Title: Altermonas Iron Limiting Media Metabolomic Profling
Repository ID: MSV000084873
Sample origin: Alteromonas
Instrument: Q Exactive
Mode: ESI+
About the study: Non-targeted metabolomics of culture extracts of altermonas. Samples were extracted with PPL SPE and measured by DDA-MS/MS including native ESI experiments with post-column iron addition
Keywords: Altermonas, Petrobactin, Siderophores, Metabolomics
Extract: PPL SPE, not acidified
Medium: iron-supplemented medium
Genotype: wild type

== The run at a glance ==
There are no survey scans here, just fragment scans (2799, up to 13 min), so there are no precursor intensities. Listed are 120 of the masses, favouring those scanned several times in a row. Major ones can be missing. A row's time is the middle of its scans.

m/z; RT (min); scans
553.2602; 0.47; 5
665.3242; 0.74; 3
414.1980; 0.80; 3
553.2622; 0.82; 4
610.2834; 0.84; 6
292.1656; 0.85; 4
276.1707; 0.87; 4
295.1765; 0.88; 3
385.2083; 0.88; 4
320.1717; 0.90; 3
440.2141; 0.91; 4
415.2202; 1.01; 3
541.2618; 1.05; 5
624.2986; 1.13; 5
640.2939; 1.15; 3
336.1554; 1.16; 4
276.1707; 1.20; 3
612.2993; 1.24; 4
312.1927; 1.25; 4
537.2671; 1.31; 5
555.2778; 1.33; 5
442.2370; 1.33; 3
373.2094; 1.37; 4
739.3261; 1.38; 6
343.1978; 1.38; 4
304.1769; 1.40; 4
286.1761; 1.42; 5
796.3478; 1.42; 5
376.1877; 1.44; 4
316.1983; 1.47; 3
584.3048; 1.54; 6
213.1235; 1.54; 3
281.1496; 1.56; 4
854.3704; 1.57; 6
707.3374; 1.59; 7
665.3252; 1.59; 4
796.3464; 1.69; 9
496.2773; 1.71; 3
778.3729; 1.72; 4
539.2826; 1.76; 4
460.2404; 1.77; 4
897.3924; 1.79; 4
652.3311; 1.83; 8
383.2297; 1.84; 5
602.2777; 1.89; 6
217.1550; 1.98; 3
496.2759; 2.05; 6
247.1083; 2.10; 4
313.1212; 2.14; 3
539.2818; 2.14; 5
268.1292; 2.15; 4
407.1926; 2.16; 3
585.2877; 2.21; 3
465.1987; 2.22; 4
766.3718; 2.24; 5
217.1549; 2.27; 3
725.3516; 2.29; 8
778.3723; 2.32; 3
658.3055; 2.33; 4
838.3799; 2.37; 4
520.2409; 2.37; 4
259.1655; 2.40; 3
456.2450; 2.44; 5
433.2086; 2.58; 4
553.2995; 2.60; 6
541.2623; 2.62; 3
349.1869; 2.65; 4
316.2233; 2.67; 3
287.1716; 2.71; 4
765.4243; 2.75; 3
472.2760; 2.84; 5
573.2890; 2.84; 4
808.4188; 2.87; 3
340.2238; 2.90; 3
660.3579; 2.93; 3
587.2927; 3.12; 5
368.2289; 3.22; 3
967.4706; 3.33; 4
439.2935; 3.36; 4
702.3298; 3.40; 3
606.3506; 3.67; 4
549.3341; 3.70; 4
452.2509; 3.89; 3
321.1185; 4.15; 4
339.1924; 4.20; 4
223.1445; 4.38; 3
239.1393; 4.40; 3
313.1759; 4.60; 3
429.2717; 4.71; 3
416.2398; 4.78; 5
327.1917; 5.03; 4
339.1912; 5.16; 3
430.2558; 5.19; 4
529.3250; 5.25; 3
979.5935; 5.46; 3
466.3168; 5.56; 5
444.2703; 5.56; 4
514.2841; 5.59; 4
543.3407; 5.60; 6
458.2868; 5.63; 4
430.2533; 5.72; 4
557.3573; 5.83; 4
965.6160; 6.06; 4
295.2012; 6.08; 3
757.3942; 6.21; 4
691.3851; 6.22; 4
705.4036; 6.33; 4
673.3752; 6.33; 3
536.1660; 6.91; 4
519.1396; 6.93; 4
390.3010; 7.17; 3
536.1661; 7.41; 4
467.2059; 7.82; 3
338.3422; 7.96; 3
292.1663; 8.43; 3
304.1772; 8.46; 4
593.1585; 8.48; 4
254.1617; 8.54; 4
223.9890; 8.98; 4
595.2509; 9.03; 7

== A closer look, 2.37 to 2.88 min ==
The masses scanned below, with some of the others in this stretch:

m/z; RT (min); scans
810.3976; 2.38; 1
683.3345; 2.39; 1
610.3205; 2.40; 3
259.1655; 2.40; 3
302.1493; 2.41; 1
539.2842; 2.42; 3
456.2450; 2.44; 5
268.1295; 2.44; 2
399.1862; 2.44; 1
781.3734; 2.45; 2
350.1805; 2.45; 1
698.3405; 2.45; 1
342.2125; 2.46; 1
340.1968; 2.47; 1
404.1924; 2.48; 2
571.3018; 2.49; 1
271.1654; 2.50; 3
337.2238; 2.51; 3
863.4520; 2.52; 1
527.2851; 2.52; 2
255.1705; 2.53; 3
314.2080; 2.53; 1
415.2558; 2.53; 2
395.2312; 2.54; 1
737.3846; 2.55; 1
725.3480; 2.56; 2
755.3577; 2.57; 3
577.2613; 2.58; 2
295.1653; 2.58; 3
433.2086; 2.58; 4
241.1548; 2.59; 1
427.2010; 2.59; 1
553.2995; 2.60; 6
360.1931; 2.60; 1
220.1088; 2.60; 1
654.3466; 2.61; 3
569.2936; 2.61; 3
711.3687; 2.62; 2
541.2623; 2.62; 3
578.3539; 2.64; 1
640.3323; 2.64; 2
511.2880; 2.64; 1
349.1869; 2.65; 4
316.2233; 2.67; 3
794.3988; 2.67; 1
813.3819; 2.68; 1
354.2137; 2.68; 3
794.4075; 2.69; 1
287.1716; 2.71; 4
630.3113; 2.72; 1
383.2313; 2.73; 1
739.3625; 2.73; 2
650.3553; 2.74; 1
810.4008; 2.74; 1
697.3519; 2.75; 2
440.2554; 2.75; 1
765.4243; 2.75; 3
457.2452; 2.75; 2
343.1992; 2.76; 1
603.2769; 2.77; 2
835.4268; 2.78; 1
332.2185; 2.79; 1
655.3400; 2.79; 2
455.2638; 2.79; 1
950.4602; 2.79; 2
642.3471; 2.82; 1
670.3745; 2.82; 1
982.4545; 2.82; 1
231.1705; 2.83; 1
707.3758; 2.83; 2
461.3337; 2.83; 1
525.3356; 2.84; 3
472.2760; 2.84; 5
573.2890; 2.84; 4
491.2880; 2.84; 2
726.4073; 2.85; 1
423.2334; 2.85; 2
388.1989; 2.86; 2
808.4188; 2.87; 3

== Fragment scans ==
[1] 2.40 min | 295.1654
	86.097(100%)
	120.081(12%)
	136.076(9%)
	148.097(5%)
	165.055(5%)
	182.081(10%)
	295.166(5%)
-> [M+H]+ of C15H22N2O4; a weak lead is H-Leu-Tyr-OH, CC(C)CC(N)C(=O)NC(Cc1ccc(O)cc1)C(=O)O or something close to it. Likely class: Carboxylic acids and derivatives.
Peak assignments:
m/z 295.166 precursor
m/z 182.081 C9H12NO3+
m/z 165.055 C9H9O3+
m/z 148.097 C6H14NO3+
m/z 136.076 C8H10NO+
m/z 120.081 C8H10N+
m/z 86.097 C5H12N+

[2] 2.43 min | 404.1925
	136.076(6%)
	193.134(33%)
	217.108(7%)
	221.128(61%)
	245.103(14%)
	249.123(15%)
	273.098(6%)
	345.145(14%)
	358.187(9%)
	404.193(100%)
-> Ion C19H26N5O5+, likely [M+H]+ of C19H25N5O5; structure open.
Peak assignments:
m/z 404.193 precursor
m/z 358.187 C18H24N5O3+ (CH2O2 lost)
m/z 345.145 C18H21N2O5+ (CH5N3 lost)
m/z 273.098 C13H13N4O3+
m/z 249.123 C13H17N2O3+
m/z 245.103 C12H13N4O2+
m/z 221.128 C12H17N2O2+
m/z 193.134 C11H17N2O+
m/z 136.076 C8H10NO+

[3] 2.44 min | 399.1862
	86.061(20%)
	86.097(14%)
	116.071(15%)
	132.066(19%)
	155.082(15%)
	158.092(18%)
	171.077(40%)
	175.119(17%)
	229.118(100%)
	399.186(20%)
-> Ion C17H27N4O7+, likely [M+H]+ of C17H26N4O7; structure open.
Peak assignments:
m/z 399.186 precursor
m/z 229.118 C10H17N2O4+
m/z 175.119 C6H15N4O2+
m/z 171.077 C7H11N2O3+
m/z 158.092 C6H12N3O2+
m/z 155.082 C7H11N2O2+
m/z 132.066 C5H10NO3+
m/z 116.071 C5H10NO2+
m/z 86.097 C5H12N+
m/z 86.061 C4H8NO+

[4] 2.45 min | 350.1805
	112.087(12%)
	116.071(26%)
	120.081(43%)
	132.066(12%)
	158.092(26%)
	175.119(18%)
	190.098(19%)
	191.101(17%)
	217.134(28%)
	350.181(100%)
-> Ion C16H24N5O4+, likely [M+H]+ of C16H23N5O4; structure open. Likely class: Carboxylic acids and derivatives.
Peak assignments:
m/z 350.181 precursor
m/z 217.134 C13H17N2O+
m/z 190.098 C10H12N3O+
m/z 175.119 C6H15N4O2+
m/z 158.092 C6H12N3O2+
m/z 132.066 C5H10NO3+
m/z 120.081 C8H10N+
m/z 116.071 C5H10NO2+
m/z 112.087 C5H10N3+

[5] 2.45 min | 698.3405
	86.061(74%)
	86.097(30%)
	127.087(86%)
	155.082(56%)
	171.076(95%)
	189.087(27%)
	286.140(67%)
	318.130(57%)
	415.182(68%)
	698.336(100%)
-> By mass alone: 171.076 C7H11N2O3+, 127.087 C6H11N2O+, 86.097 C5H12N+, 86.061 C4H8NO+.

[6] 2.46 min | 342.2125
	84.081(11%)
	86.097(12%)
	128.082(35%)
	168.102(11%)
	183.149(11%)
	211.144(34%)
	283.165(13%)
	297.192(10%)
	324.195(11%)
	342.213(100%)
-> Neutral losses: CH3NO to 297.192. By mass alone: 86.097 C5H12N+, 84.081 C5H10N+.

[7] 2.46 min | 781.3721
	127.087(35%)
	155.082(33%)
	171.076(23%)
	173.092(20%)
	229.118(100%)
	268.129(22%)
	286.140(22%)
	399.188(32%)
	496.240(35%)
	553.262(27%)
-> Ion C34H53N8O13+, likely [M+H]+ of C34H52N8O13; structure open.
Peak assignments:
m/z 229.118 C10H17N2O4+
m/z 173.092 C7H13N2O3+
m/z 171.076 C7H11N2O3+
m/z 155.082 C7H11N2O2+
m/z 127.087 C6H11N2O+

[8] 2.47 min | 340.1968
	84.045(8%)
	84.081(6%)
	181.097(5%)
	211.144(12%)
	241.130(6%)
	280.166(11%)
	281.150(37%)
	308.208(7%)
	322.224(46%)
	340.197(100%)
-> Ion formula probably C15H26N5O4+.
Peak assignments:
m/z 340.197 precursor
m/z 281.150 C14H21N2O4+ (CH5N3 lost)
m/z 280.166 C14H22N3O3+ (CH4N2O lost)
m/z 241.130 C10H17N4O3+ (C5H9NO lost)
m/z 211.144 C11H19N2O2+
m/z 181.097 C9H13N2O2+
m/z 84.081 C5H10N+
m/z 84.045 C4H6NO+

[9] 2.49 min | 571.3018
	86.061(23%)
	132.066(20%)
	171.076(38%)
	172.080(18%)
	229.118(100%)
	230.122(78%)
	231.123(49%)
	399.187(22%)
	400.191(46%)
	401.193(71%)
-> By mass alone: 171.076 C7H11N2O3+, 132.066 C5H10NO3+, 86.061 C4H8NO+.

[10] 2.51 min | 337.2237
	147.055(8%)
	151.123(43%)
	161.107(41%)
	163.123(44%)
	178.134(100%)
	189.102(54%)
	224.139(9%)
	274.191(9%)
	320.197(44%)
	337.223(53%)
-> Ion C17H29N4O3+, likely [M+H]+ of C17H28N4O3; structure open. Likely class: Carboxylic acids and derivatives.
Peak assignments:
m/z 337.223 precursor
m/z 320.197 C17H26N3O3+ (NH3 lost)
m/z 274.191 C16H24N3O+ (CH5NO2 lost)
m/z 224.139 C11H18N3O2+
m/z 189.102 C11H13N2O+
m/z 178.134 C10H16N3+
m/z 163.123 C10H15N2+
m/z 161.107 C10H13N2+
m/z 151.123 C9H15N2+
m/z 147.055 C8H7N2O+

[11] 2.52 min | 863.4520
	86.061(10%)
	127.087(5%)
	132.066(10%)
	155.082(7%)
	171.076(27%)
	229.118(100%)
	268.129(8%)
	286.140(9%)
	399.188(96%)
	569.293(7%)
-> By mass alone: 171.076 C7H11N2O3+, 132.066 C5H10NO3+, 86.061 C4H8NO+.

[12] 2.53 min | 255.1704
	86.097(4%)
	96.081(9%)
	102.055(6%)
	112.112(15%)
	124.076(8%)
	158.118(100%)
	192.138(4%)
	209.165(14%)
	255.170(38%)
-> Ion C13H23N2O3+, likely [M+H]+ of C13H22N2O3; structure open. Likely class: Carboxylic acids and derivatives.
Peak assignments:
m/z 255.170 precursor
m/z 209.165 C12H21N2O+ (CH2O2 lost)
m/z 192.138 C12H18NO+ (CH5NO2 lost)
m/z 158.118 C8H16NO2+ (C5H7NO lost)
m/z 124.076 C7H10NO+
m/z 112.112 C7H14N+
m/z 102.055 C4H8NO2+
m/z 96.081 C6H10N+
m/z 86.097 C5H12N+

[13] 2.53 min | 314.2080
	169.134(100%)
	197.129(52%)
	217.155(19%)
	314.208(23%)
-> [M+H]+ of C15H27N3O4; a weak lead is Pro-Val-Val, CC(C)C(NC(=O)C(NC(=O)C1CCCN1)C(C)C)C(=O)O or something close to it. Likely class: Polypeptides.
Peak assignments:
m/z 314.208 precursor
m/z 217.155 C10H21N2O3+ (C5H7NO lost)
m/z 197.129 C10H17N2O2+
m/z 169.134 C9H17N2O+

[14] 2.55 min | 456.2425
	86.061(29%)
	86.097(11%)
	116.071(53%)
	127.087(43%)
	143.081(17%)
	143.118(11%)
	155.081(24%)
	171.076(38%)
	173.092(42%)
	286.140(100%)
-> Ion C20H34N5O7+, likely [M+H]+ of C20H33N5O7; structure open. Likely class: Carboxylic acids and derivatives.
Peak assignments:
m/z 286.140 C12H20N3O5+
m/z 173.092 C7H13N2O3+
m/z 171.076 C7H11N2O3+
m/z 155.081 C7H11N2O2+
m/z 143.118 C7H15N2O+
m/z 143.081 C6H11N2O2+
m/z 127.087 C6H11N2O+
m/z 116.071 C5H10NO2+
m/z 86.097 C5H12N+
m/z 86.061 C4H8NO+

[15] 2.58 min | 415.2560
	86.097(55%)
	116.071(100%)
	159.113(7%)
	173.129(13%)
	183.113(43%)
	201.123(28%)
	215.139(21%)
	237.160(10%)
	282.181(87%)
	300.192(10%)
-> Ion C19H35N4O6+, likely [M+H]+ of C19H34N4O6; structure open. Likely class: Polypeptides.
Structure candidates for C19H34N4O6 [M+H]+, most likely first:
0.12 CC(C)CC(N)C(=O)NC(CO)C(=O)NC(C(=O)N1CCCC1C(=O)O)C(C)C (in silico)
0.07 CCC(C)C(N)C(=O)NC(CO)C(=O)NC(C(=O)N1CCCC1C(=O)O)C(C)C (in silico)
0.81 not listed
Peak assignments:
m/z 300.192 C14H26N3O4+
m/z 282.181 C14H24N3O3+
m/z 237.160 C13H21N2O2+
m/z 215.139 C10H19N2O3+
m/z 201.123 C9H17N2O3+
m/z 183.113 C9H15N2O2+
m/z 173.129 C8H17N2O2+
m/z 159.113 C7H15N2O2+
m/z 116.071 C5H10NO2+
m/z 86.097 C5H12N+

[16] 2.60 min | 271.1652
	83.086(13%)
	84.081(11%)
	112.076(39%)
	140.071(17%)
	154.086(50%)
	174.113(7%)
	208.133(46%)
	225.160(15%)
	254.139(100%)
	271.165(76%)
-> Ion C13H23N2O4+, likely [M+H]+ of C13H22N2O4; structure open. Likely class: Carboxylic acids and derivatives.
Peak assignments:
m/z 271.165 precursor
m/z 254.139 C13H20NO4+ (NH3 lost)
m/z 225.160 C12H21N2O2+ (CH2O2 lost)
m/z 208.133 C12H18NO2+ (CH5NO2 lost)
m/z 174.113 C8H16NO3+ (C5H7NO lost)
m/z 154.086 C8H12NO2+
m/z 140.071 C7H10NO2+
m/z 112.076 C6H10NO+
m/z 84.081 C5H10N+
m/z 83.086 C6H11+

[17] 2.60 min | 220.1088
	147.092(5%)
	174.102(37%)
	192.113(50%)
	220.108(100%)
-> Ion C11H14N3O2+, likely [M+H]+ of C11H13N3O2; structure open.
Peak assignments:
m/z 220.108 precursor
m/z 192.113 C10H14N3O+ (CO lost)
m/z 174.102 C10H12N3+ (CH2O2 lost)
m/z 147.092 C9H11N2+ (C2H3NO2 lost)

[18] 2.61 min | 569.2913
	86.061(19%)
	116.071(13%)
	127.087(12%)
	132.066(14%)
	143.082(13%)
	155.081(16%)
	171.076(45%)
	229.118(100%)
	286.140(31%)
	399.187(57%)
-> Ion C25H41N6O9+, likely [M+H]+ of C25H40N6O9; structure open.
Structure candidates for C25H40N6O9 [M+H]+, most likely first:
0.08 CC(C)CC(NC(=O)CN)C(=O)N1CC(O)CC1C(=O)NCC(=O)N1CCCC1C(=O)N1CC(O)CC1C(=O)O (in silico)
0.03 CCC(C)C(NC(=O)CN)C(=O)N1CC(O)CC1C(=O)NCC(=O)N1CCCC1C(=O)N1CC(O)CC1C(=O)O (in silico)
0.89 not listed
Peak assignments:
m/z 399.187 C17H27N4O7+
m/z 286.140 C12H20N3O5+
m/z 229.118 C10H17N2O4+
m/z 171.076 C7H11N2O3+
m/z 155.081 C7H11N2O2+
m/z 143.082 C6H11N2O2+
m/z 132.066 C5H10NO3+
m/z 127.087 C6H11N2O+
m/z 116.071 C5H10NO2+
m/z 86.061 C4H8NO+

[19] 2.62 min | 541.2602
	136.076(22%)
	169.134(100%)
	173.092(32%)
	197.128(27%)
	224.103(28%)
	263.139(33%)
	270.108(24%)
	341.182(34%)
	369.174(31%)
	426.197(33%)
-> Ion C23H37N6O9+, likely [M+H]+ of C23H36N6O9; structure open. Likely class: Polypeptides.
Peak assignments:
m/z 426.197 C18H28N5O7+
m/z 369.174 C11H25N6O8+
m/z 270.108 C11H16N3O5+
m/z 263.139 C14H19N2O3+
m/z 224.103 C10H14N3O3+
m/z 197.128 C10H17N2O2+
m/z 173.092 C7H13N2O3+
m/z 169.134 C9H17N2O+
m/z 136.076 C8H10NO+

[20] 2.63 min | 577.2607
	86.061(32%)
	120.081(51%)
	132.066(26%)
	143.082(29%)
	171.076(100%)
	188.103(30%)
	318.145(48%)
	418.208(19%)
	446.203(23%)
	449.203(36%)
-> Ion C26H37N6O9+, likely [M+H]+ of C26H36N6O9; structure open.
Peak assignments:
m/z 449.203 C21H29N4O7+
m/z 446.203 C21H28N5O6+
m/z 318.145 C16H20N3O4+
m/z 188.103 C7H14N3O3+
m/z 171.076 C7H11N2O3+
m/z 143.082 C6H11N2O2+
m/z 132.066 C5H10NO3+
m/z 120.081 C8H10N+
m/z 86.061 C4H8NO+

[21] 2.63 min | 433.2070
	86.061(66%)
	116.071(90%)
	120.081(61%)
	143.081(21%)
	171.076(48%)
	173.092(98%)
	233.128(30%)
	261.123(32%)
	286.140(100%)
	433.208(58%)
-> Ion C21H29N4O6+, likely [M+H]+ of C21H28N4O6; structure open. Likely class: Carboxylic acids and derivatives.
Structure candidates for C21H28N4O6 [M+H]+, most likely first:
0.22 NC(Cc1ccccc1)C(=O)N1CC(O)CC1C(=O)NCC(=O)N1CCCC1C(=O)O (in silico)
0.78 not listed
Peak assignments:
m/z 433.208 precursor
m/z 286.140 C12H20N3O5+
m/z 261.123 C14H17N2O3+
m/z 233.128 C13H17N2O2+
m/z 173.092 C7H13N2O3+
m/z 171.076 C7H11N2O3+
m/z 143.081 C6H11N2O2+
m/z 120.081 C8H10N+
m/z 116.071 C5H10NO2+
m/z 86.061 C4H8NO+

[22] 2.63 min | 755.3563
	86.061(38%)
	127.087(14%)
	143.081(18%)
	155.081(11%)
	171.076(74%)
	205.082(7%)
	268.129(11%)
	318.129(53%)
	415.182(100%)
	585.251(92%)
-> Best formula C31H54N4O17 as [M+H]+; not identified further.
Peak assignments:
m/z 268.129 C12H18N3O4+
m/z 205.082 C7H13N2O5+
m/z 171.076 C7H11N2O3+
m/z 155.081 C7H11N2O2+
m/z 143.081 C6H11N2O2+
m/z 127.087 C6H11N2O+
m/z 86.061 C4H8NO+

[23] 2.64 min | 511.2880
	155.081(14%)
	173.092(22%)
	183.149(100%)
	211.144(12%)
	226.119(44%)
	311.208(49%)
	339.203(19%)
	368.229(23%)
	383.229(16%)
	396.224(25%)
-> Ion C23H39N6O7+, likely [M+H]+ of C23H38N6O7; structure open. Likely class: Polypeptides.
Peak assignments:
m/z 396.224 C18H30N5O5+
m/z 383.229 C18H31N4O5+
m/z 368.229 C17H30N5O4+
m/z 339.203 C16H27N4O4+
m/z 226.119 C10H16N3O3+
m/z 211.144 C11H19N2O2+
m/z 183.149 C10H19N2O+
m/z 173.092 C7H13N2O3+
m/z 155.081 C7H11N2O2+

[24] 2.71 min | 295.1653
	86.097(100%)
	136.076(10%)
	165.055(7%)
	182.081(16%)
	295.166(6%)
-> [M+H]+ of C15H22N2O4; a weak lead is H-Leu-Tyr-OH, CC(C)CC(N)C(=O)NC(Cc1ccc(O)cc1)C(=O)O or something close to it.
Peak assignments:
m/z 295.166 precursor
m/z 182.081 C9H12NO3+
m/z 165.055 C9H9O3+
m/z 136.076 C8H10NO+
m/z 86.097 C5H12N+

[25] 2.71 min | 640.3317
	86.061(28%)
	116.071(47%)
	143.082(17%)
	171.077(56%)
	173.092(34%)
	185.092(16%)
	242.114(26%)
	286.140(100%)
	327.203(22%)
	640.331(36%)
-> Ion formula probably C28H46N7O10+. Another ion of the same compound would help confirm this.
Peak assignments:
m/z 640.331 precursor
m/z 242.114 C10H16N3O4+
m/z 185.092 C8H13N2O3+
m/z 173.092 C7H13N2O3+
m/z 171.077 C7H11N2O3+
m/z 143.082 C6H11N2O2+
m/z 116.071 C5H10NO2+
m/z 86.061 C4H8NO+

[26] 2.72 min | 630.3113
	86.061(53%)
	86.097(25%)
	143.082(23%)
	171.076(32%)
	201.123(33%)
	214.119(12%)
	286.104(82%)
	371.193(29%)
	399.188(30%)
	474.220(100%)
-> Ion formula probably C26H44N7O11+.
Peak assignments:
m/z 474.220 C19H32N5O9+
m/z 214.119 C9H16N3O3+
m/z 201.123 C9H17N2O3+
m/z 171.076 C7H11N2O3+
m/z 143.082 C6H11N2O2+
m/z 86.097 C5H12N+
m/z 86.061 C4H8NO+

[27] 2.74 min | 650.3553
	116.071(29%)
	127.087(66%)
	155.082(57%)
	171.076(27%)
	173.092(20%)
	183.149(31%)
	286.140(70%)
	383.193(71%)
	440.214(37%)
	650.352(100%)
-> Ion formula probably C30H48N7O9+. Another ion of the same compound would help confirm this.
Peak assignments:
m/z 650.352 precursor
m/z 440.214 C19H30N5O7+
m/z 383.193 C17H27N4O6+
m/z 183.149 C10H19N2O+
m/z 173.092 C7H13N2O3+
m/z 171.076 C7H11N2O3+
m/z 155.082 C7H11N2O2+
m/z 127.087 C6H11N2O+
m/z 116.071 C5H10NO2+

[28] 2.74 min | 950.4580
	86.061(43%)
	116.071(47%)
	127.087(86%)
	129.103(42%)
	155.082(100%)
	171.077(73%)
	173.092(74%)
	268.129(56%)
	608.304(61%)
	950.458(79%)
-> By mass alone: 171.077 C7H11N2O3+, 129.103 C6H13N2O+, 127.087 C6H11N2O+, 116.071 C5H10NO2+, 86.061 C4H8NO+.

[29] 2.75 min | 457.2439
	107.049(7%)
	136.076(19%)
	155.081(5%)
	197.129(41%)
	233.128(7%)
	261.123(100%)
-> [M+H]+ of C24H32N4O5; a weak lead is Mabetailiamide, CC(C)C1NC(=O)C2CCCN2C(=O)C(Cc2ccc(O)cc2)NC(=O)C2CCCN2C1=O or something close to it. Likely class: Carboxylic acids and derivatives.
Peak assignments:
m/z 261.123 C14H17N2O3+
m/z 233.128 C13H17N2O2+
m/z 197.129 C10H17N2O2+
m/z 155.081 C7H11N2O2+
m/z 136.076 C8H10NO+
m/z 107.049 C7H7O+

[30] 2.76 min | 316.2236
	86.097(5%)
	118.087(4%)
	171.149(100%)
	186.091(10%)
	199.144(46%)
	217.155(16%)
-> [M+H]+ of C15H29N3O4; a weak lead is CC(C)C(N)C(=O)NC(C(=O)NC(C(=O)O)C(C)C)C(C)C or something close to it.
Structure candidates for C15H29N3O4 [M+H]+, most likely first:
0.44 CC(C)C(N)C(=O)NC(C(=O)NC(C(=O)O)C(C)C)C(C)C
0.56 not listed
Peak assignments:
m/z 217.155 C10H21N2O3+ (C5H9NO lost)
m/z 199.144 C10H19N2O2+
m/z 171.149 C9H19N2O+
m/z 118.087 C5H12NO2+
m/z 86.097 C5H12N+

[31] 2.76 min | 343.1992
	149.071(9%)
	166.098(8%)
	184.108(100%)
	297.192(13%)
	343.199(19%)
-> Formula candidates: C15H27N4O5+ 0.60. Top candidate: [M+H]+ of C15H26N4O5. If C15H27N4O5+: fragments: 297.192 C14H25N4O3+, 184.108 C8H14N3O2+, 166.098 C8H12N3O+, 149.071 C8H9N2O+. Neutral losses: CH2O2 to 297.192.

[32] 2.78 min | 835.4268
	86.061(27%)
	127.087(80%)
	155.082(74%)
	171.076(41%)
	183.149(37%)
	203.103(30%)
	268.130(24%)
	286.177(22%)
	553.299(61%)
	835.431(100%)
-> By mass alone: 171.076 C7H11N2O3+, 127.087 C6H11N2O+, 86.061 C4H8NO+.

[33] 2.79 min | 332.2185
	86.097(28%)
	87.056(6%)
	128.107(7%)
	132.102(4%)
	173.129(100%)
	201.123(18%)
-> Ion C15H30N3O5+, likely [M+H]+ of C15H29N3O5; structure open. Likely class: Carboxylic acids and derivatives.
Structure candidates for C15H29N3O5 [M+H]+, most likely first:
0.16 Ser-Ile-Ile, CCC(C)C(NC(=O)C(NC(=O)C(N)CO)C(C)CC)C(=O)O
0.10 Ser-Ile-Leu, CCC(C)C(NC(=O)C(N)CO)C(=O)NC(CC(C)C)C(=O)O
0.04 Ser-Leu-Leu, CC(C)CC(NC(=O)C(CC(C)C)NC(=O)C(N)CO)C(=O)O
0.04 Ser-Leu-Ile, CCC(C)C(NC(=O)C(CC(C)C)NC(=O)C(N)CO)C(=O)O
0.66 not listed
Peak assignments:
m/z 201.123 C9H17N2O3+
m/z 173.129 C8H17N2O2+
m/z 132.102 C6H14NO2+
m/z 128.107 C7H14NO+
m/z 87.056 C3H7N2O+
m/z 86.097 C5H12N+

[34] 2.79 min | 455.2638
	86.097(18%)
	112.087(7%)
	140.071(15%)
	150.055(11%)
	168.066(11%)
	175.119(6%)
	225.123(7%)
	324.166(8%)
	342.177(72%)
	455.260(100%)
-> By mass alone: 86.097 C5H12N+.

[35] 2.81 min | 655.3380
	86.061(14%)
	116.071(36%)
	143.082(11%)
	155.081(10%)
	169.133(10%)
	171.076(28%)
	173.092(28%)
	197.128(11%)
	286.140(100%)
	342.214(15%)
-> Ion C28H47N8O10+, likely [M+H]+ of C28H46N8O10; structure open.
Peak assignments:
m/z 286.140 C12H20N3O5+
m/z 197.128 C10H17N2O2+
m/z 173.092 C7H13N2O3+
m/z 171.076 C7H11N2O3+
m/z 169.133 C9H17N2O+
m/z 155.081 C7H11N2O2+
m/z 143.082 C6H11N2O2+
m/z 116.071 C5H10NO2+
m/z 86.061 C4H8NO+

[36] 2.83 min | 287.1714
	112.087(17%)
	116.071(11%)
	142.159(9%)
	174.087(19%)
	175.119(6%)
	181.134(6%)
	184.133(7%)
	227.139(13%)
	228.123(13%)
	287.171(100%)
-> Ion C12H23N4O4+, likely [M+H]+ of C12H22N4O4; structure open. Likely class: Carboxylic acids and derivatives.
Peak assignments:
m/z 287.171 precursor
m/z 228.123 C11H18NO4+ (CH5N3 lost)
m/z 227.139 C11H19N2O3+ (CH4N2O lost)
m/z 184.133 C10H18NO2+
m/z 181.134 C10H17N2O+
m/z 175.119 C6H15N4O2+
m/z 174.087 C6H12N3O3+
m/z 142.159 C9H20N+
m/z 116.071 C5H10NO2+
m/z 112.087 C5H10N3+

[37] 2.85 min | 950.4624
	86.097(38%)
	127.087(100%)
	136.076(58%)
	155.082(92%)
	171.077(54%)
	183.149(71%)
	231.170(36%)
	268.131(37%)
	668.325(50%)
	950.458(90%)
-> By mass alone: 171.077 C7H11N2O3+, 127.087 C6H11N2O+, 86.097 C5H12N+.

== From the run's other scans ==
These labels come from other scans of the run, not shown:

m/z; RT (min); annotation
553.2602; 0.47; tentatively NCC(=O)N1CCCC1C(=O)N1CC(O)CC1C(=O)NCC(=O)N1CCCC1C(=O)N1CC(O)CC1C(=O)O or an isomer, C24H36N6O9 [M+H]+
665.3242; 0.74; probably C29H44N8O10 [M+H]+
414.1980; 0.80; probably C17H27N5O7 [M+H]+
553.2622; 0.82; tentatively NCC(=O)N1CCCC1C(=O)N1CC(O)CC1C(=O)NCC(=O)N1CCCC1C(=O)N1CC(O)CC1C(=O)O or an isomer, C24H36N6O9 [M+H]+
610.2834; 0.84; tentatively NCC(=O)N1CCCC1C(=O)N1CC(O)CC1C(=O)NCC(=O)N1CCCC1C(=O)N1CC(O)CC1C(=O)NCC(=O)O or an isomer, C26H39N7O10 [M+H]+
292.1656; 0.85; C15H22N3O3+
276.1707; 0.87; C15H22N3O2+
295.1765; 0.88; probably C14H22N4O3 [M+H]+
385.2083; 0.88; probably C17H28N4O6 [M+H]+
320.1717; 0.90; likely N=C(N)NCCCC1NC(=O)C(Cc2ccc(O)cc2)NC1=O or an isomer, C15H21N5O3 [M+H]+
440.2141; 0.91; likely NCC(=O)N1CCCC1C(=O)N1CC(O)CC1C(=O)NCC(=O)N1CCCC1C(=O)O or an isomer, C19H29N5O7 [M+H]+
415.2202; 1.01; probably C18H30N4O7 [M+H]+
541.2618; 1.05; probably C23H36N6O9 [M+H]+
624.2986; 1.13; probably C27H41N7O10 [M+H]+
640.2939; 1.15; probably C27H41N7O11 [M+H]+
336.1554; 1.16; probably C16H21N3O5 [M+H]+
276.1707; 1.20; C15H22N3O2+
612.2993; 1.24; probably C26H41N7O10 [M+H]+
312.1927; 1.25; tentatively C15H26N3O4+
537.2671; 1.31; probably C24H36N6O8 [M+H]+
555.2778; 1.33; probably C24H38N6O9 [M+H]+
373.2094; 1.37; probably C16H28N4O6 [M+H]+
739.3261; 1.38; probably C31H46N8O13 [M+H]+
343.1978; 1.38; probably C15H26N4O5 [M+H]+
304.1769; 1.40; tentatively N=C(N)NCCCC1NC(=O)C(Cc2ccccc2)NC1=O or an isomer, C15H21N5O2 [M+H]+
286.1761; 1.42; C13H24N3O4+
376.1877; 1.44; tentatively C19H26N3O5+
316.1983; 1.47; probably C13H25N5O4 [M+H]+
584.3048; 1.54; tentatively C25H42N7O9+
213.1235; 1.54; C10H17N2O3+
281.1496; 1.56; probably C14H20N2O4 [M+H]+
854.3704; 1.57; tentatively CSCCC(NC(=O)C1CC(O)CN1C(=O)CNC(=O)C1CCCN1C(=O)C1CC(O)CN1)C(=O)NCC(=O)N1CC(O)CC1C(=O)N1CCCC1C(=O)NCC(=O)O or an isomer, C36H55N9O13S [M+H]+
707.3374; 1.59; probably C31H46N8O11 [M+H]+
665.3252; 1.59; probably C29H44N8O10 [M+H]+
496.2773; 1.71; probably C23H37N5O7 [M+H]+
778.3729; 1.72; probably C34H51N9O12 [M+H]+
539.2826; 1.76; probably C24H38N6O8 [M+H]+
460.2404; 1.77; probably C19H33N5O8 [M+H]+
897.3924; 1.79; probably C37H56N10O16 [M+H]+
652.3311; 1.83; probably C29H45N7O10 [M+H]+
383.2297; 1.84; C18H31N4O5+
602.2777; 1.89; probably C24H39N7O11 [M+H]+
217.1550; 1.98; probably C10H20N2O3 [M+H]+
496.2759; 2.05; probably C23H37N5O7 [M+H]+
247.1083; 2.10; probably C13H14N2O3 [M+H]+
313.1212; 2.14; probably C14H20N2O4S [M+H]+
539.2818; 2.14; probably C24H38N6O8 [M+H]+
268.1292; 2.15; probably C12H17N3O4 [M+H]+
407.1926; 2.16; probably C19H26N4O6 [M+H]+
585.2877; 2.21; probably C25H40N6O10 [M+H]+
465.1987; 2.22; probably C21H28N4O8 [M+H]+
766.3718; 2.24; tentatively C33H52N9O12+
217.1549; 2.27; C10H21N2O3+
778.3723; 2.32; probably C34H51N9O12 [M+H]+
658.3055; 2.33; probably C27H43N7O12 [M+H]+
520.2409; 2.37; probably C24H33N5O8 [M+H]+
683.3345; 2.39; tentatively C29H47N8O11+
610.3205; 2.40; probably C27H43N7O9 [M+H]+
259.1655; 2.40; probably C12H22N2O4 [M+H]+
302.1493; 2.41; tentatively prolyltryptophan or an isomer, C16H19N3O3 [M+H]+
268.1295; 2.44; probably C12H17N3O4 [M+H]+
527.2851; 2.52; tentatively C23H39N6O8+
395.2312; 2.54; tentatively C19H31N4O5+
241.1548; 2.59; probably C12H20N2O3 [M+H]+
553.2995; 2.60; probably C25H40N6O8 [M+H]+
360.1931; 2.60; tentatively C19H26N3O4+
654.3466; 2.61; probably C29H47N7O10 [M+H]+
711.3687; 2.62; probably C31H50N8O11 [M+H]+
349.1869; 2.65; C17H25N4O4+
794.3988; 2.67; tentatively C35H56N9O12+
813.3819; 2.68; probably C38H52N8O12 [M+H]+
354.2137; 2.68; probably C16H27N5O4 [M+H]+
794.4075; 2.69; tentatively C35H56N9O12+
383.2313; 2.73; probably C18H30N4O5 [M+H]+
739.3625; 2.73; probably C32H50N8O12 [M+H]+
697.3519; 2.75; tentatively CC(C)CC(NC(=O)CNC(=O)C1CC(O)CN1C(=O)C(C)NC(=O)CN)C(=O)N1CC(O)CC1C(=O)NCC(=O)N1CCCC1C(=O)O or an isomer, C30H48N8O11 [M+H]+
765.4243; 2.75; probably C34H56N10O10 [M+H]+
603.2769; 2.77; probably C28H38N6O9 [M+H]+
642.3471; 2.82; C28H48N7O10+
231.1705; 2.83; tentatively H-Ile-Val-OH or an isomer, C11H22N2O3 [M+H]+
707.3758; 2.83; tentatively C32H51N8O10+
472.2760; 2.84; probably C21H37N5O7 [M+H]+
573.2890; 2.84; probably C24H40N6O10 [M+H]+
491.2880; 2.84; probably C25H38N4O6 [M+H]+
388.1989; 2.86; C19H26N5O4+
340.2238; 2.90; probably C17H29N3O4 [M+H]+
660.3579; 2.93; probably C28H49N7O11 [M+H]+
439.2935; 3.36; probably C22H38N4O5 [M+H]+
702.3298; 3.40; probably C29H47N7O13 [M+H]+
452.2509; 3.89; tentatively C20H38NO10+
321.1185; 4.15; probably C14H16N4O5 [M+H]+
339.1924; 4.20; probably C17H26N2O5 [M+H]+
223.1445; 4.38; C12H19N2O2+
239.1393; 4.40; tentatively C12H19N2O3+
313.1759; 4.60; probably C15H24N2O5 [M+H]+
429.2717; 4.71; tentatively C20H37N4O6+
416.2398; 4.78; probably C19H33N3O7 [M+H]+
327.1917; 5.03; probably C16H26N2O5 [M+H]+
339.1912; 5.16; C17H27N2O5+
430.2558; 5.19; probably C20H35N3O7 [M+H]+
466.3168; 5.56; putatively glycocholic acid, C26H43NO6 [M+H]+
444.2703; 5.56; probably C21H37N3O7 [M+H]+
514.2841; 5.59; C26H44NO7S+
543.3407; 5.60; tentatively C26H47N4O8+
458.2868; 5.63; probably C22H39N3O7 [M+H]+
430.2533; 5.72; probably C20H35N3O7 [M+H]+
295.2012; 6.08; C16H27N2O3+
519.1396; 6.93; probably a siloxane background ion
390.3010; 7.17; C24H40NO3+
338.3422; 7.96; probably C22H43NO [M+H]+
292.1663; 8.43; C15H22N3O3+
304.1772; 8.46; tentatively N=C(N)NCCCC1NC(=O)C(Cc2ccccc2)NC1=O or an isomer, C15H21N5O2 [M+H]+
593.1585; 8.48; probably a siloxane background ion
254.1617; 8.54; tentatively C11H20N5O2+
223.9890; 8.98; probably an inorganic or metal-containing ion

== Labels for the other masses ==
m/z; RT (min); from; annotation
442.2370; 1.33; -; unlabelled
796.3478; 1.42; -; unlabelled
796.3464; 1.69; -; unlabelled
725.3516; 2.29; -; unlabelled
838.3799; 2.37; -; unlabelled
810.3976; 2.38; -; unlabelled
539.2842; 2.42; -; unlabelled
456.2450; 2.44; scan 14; probably C20H33N5O7 [M+H]+
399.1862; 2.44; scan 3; probably C17H26N4O7 [M+H]+
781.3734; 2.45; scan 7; probably C34H52N8O13 [M+H]+
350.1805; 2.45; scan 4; probably C16H23N5O4 [M+H]+
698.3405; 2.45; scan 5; unlabelled
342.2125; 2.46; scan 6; unlabelled
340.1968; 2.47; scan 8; tentatively C15H26N5O4+
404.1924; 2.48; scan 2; probably C19H25N5O5 [M+H]+
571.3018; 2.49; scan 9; unlabelled
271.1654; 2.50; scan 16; probably C13H22N2O4 [M+H]+
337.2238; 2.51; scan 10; probably C17H28N4O3 [M+H]+
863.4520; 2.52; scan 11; unlabelled
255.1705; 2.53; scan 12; probably C13H22N2O3 [M+H]+
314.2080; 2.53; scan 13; tentatively Pro-Val-Val or an isomer, C15H27N3O4 [M+H]+
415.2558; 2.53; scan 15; probably C19H34N4O6 [M+H]+
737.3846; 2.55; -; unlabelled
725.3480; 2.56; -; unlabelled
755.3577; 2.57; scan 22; probably C31H54N4O17 [M+H]+
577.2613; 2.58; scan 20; probably C26H36N6O9 [M+H]+
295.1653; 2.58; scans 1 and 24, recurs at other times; tentatively H-Leu-Tyr-OH or an isomer, C15H22N2O4 [M+H]+ (perhaps background, or a peak's tail)
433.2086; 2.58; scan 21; probably C21H28N4O6 [M+H]+
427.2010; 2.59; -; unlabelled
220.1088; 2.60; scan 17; probably C11H13N3O2 [M+H]+
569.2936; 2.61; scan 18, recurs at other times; probably C25H40N6O9 [M+H]+ (perhaps background, or a peak's tail)
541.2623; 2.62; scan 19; probably C23H36N6O9 [M+H]+
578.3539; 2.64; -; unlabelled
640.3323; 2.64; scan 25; tentatively C28H46N7O10+
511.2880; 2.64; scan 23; probably C23H38N6O7 [M+H]+
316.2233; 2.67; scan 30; tentatively CC(C)C(N)C(=O)NC(C(=O)NC(C(=O)O)C(C)C)C(C)C or an isomer, C15H29N3O4 [M+H]+
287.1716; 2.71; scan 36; probably C12H22N4O4 [M+H]+
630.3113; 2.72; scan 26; tentatively C26H44N7O11+
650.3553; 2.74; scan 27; tentatively C30H48N7O9+
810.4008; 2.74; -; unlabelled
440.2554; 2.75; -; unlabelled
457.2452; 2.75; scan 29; tentatively Mabetailiamide or an isomer, C24H32N4O5 [M+H]+
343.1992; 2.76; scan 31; unlabelled
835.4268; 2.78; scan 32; unlabelled
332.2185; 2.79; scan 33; probably C15H29N3O5 [M+H]+
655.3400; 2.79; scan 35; probably C28H46N8O10 [M+H]+
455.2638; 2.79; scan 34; unlabelled
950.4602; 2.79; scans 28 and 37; unlabelled
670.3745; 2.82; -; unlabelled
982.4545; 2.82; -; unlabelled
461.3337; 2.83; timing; probably [2M+H]+ of the molecule that gives 231.1705 (tentatively H-Ile-Val-OH or an isomer)
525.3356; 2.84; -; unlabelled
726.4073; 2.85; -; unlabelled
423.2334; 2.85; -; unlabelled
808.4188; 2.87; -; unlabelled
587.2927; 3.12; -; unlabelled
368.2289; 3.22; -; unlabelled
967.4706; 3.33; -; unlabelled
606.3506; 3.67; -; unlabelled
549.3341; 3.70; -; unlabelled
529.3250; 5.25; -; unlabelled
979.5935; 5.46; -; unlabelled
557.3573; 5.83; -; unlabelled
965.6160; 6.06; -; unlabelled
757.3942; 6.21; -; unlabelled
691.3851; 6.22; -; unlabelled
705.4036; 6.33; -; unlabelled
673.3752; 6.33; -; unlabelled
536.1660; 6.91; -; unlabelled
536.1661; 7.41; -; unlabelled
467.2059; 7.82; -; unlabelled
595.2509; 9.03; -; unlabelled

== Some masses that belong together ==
- At 2.83 min, 2 masses probably come from one molecule, tentatively H-Ile-Val-OH or an isomer (C11H22N2O3): 231.1705 [M+H]+ and 461.3337 [2M+H]+.